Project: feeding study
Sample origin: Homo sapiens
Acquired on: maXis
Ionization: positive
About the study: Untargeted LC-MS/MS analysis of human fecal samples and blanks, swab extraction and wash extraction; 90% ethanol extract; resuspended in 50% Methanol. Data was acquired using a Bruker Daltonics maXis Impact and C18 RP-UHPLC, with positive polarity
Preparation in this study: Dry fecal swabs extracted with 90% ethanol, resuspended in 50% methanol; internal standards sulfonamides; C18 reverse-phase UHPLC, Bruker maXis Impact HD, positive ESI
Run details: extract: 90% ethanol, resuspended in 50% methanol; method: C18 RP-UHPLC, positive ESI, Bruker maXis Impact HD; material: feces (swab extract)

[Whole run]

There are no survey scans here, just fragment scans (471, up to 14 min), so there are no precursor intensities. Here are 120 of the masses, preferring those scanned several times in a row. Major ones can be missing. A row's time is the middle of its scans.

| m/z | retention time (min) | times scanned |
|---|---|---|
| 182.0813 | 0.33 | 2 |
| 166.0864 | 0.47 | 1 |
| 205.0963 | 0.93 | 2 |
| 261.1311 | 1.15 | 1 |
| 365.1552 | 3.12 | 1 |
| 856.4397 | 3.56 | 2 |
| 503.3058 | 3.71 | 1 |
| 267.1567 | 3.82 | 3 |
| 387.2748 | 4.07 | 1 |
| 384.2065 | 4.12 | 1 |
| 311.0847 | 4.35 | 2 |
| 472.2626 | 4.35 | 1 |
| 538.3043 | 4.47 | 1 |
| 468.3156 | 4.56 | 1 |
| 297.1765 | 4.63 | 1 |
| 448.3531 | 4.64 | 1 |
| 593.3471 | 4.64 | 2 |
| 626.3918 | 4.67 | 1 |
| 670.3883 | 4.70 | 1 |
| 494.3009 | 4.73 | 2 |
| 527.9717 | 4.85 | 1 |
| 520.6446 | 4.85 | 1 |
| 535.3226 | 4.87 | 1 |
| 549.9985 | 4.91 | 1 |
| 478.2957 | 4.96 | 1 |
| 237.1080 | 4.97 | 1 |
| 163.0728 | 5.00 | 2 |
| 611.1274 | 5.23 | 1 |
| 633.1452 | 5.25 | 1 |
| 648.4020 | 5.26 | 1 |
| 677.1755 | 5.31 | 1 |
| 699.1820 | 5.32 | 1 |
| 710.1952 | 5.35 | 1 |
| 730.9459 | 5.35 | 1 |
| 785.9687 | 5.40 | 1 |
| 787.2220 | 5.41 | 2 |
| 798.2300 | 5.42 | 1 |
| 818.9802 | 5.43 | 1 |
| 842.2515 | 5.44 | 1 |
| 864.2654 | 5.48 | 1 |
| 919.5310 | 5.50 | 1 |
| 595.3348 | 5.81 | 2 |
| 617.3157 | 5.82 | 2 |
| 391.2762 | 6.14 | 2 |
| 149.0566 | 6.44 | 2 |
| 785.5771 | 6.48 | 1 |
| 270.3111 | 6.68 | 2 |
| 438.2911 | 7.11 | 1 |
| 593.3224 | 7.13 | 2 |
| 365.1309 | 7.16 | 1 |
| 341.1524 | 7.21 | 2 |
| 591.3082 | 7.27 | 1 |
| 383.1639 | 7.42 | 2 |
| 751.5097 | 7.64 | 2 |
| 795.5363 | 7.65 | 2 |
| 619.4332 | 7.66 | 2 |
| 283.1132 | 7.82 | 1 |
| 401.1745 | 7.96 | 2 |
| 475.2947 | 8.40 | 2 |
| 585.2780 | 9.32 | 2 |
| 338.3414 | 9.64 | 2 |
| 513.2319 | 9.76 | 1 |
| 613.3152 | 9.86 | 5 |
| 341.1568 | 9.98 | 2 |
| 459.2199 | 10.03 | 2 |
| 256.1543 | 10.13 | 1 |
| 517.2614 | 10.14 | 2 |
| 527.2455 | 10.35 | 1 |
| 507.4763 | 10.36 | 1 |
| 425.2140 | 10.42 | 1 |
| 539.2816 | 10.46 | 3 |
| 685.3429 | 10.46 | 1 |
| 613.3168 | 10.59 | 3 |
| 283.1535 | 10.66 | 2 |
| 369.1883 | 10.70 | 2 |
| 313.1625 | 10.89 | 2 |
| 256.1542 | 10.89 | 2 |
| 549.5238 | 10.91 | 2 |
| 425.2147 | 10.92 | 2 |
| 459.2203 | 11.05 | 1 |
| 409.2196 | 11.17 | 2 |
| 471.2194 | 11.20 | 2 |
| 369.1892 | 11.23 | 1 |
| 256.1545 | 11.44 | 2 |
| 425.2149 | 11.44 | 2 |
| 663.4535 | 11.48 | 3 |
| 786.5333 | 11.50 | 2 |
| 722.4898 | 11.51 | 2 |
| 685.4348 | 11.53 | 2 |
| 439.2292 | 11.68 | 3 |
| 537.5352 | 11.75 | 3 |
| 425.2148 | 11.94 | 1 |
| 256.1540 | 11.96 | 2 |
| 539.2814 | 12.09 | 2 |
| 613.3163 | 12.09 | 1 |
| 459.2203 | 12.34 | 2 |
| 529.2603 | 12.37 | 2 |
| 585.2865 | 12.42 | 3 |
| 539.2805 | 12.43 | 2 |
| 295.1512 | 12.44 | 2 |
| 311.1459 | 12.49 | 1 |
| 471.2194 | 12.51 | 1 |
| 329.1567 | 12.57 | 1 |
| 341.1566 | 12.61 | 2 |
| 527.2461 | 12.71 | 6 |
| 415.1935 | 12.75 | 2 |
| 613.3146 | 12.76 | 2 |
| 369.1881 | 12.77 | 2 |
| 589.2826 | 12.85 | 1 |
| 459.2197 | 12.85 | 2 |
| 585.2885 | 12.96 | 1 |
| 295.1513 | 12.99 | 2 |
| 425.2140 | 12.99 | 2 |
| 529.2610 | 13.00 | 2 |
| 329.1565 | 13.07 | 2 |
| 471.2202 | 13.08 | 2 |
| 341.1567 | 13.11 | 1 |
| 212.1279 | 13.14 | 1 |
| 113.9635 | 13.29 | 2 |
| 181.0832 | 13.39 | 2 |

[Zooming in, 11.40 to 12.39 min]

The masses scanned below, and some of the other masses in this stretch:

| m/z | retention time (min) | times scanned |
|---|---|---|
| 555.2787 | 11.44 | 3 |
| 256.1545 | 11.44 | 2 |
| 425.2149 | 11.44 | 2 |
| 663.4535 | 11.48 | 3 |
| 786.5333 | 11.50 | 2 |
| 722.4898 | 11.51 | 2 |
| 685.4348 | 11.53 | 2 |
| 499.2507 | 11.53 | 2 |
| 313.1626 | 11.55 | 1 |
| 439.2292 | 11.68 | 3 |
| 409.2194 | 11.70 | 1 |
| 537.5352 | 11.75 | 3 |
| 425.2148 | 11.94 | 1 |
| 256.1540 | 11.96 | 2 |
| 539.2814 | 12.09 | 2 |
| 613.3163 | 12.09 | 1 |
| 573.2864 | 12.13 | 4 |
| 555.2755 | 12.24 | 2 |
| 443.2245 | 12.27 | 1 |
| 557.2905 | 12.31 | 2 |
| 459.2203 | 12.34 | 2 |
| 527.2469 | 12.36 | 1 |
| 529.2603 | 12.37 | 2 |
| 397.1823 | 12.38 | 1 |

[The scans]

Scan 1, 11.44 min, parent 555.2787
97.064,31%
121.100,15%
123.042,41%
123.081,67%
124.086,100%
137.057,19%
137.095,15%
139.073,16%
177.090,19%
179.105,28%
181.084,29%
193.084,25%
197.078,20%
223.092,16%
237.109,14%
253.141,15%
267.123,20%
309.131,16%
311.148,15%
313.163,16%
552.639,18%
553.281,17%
Formula candidates: C26H44NaO11+, score 0.11.

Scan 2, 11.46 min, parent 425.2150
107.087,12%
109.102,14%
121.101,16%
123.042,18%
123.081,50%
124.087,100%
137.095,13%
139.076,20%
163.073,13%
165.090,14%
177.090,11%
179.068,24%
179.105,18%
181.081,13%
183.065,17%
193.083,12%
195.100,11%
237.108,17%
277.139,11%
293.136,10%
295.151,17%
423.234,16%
Tentative composition C20H34NaO8+. This spectrum alone may not be enough to confirm it. (p = 0.68).
Peak formulas, by exact mass: 107.087 C8H11+; 109.102 C8H13+; 121.101 C9H13+; 139.076 C8H11O2+; 163.073 C8H12NaO2+; 277.139 C14H22NaO4+; 293.136 C14H22NaO5+

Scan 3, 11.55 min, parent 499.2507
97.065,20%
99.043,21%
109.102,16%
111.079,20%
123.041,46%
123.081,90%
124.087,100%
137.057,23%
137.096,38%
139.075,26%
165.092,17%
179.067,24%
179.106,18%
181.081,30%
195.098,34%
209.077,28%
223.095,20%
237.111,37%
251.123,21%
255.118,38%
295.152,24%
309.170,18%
Tentative composition C23H40NaO10+. (p = 0.56).
Peak formulas, by exact mass: 97.065 C6H9O+; 109.102 C8H13+; 137.096 C9H13O+; 139.075 C8H11O2+; 165.092 C10H13O2+; 251.123 C12H20NaO4+

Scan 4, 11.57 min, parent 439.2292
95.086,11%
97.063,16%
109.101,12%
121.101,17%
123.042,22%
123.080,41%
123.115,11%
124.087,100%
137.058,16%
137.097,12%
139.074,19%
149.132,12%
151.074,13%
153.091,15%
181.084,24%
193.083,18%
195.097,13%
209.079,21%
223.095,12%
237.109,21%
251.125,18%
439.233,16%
Fragments with one fitting formula: 121.101 C9H13+, 95.086 C7H11+.

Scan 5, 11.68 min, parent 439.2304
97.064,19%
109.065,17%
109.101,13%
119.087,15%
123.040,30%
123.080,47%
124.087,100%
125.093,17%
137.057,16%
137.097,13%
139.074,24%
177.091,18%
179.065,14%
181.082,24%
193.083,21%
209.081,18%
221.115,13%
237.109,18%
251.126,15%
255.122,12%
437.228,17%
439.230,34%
Unknown.

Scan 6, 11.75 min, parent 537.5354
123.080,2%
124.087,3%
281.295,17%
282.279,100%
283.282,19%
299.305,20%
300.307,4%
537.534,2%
Tentatively N-[2-(hexadecanoylamino)ethyl]hexadecanamide, CCCCCCCCCCCCCCCC(=O)NCCNC(=O)CCCCCCCCCCCCCCC or a related isomer (C34H68N2O2, [M+H]+). (p = 0.68). Class: Fatty Acyls.
Peak formulas, by exact mass: 281.295 C18H37N2+; 282.279 C18H36NO+; 299.305 C18H39N2O+; 537.534 C34H69N2O2+ precursor

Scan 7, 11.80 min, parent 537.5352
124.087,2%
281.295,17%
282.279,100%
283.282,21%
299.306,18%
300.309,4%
Tentatively N-[2-(hexadecanoylamino)ethyl]hexadecanamide, CCCCCCCCCCCCCCCC(=O)NCCNC(=O)CCCCCCCCCCCCCCC or a related isomer (C34H68N2O2, [M+H]+). (p = 0.68).
Peak formulas, by exact mass: 281.295 C18H37N2+; 282.279 C18H36NO+; 299.306 C18H39N2O+

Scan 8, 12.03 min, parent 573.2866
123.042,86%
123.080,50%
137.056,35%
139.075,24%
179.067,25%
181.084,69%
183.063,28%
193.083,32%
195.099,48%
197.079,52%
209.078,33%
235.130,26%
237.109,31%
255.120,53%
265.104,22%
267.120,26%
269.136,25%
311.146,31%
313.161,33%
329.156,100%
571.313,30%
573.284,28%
Formula candidates: C26H46NaO12+, score 0.09.

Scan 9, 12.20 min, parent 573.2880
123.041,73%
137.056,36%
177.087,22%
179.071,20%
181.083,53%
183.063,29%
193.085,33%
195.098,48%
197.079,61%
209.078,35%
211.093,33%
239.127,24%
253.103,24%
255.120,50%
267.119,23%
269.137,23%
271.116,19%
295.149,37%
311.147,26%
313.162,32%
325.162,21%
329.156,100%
Formula candidates: C26H46NaO12+, score 0.13.

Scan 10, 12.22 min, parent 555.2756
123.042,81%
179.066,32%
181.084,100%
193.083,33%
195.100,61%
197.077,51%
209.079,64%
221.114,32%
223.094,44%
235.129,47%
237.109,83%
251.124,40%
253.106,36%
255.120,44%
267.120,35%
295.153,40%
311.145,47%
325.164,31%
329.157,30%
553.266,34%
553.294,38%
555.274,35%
Formula candidates: C26H44NaO11+, score 0.09.

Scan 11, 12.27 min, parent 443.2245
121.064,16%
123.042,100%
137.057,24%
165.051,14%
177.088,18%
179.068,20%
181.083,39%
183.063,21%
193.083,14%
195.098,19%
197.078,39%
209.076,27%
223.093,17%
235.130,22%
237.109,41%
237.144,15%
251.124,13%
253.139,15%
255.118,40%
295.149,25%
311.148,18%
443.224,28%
Tentative composition C20H36NaO9+. A better scan would help confirm this. (p = 0.72).
Peak formulas, by exact mass: 165.051 C7H10NaO3+; 177.088 C9H14NaO2+; 235.130 C12H20NaO3+; 237.144 C12H22NaO3+; 251.124 C12H20NaO4+; 253.139 C12H22NaO4+; 295.149 C14H24NaO5+; 311.148 C14H24NaO6+; 443.224 C20H36NaO9+ precursor

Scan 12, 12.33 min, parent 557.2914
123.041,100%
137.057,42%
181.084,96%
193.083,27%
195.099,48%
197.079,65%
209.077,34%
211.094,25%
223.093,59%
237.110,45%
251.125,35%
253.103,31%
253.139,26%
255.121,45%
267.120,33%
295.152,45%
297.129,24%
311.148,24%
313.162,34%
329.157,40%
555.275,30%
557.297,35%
Formula candidates: C26H46NaO11+, score 0.10.

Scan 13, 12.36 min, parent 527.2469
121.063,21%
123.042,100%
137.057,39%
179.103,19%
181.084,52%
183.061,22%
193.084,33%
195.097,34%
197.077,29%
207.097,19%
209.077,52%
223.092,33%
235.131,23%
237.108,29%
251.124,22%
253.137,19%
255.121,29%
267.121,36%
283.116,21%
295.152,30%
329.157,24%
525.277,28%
Formula candidates: C24H40NaO11+, score 0.12.

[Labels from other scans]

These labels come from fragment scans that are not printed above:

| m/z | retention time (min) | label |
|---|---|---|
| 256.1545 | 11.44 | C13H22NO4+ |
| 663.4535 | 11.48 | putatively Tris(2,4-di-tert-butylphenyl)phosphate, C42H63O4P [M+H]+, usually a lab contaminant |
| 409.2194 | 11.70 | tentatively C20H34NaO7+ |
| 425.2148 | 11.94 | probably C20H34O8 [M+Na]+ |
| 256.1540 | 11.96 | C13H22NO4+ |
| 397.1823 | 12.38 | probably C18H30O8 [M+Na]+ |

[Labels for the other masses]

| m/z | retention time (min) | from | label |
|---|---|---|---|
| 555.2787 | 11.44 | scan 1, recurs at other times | no label (perhaps background, or a peak's tail) |
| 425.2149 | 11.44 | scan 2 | tentatively C20H34NaO8+ |
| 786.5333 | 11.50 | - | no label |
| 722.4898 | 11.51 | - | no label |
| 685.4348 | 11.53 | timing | probably [M+Na]+ of the molecule that gives 663.4535 (putatively Tris(2,4-di-tert-butylphenyl)phosphate), usually a lab contaminant |
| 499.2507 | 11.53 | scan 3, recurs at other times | tentatively C23H40NaO10+ (perhaps background, or a peak's tail) |
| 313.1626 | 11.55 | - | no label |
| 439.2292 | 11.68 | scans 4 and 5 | no label |
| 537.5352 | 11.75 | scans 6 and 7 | tentatively N-[2-(hexadecanoylamino)ethyl]hexadecanamide or an isomer, C34H68N2O2 [M+H]+, usually a lab contaminant |
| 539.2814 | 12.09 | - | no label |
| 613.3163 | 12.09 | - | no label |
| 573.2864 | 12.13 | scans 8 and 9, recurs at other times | no label (perhaps background, or a peak's tail) |
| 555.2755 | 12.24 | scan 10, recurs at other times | no label (perhaps background, or a peak's tail) |
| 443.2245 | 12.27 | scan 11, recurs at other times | tentatively C20H36NaO9+ (perhaps background, or a peak's tail) |
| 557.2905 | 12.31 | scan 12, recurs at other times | no label (perhaps background, or a peak's tail) |
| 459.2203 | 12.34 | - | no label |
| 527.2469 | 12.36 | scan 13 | no label |
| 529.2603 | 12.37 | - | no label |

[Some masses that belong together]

- At 11.48 min, 2 masses probably come from one molecule, putatively Tris(2,4-di-tert-butylphenyl)phosphate (C42H63O4P), usually a lab contaminant: 663.4535 [M+H]+ and 685.4348 [M+Na]+.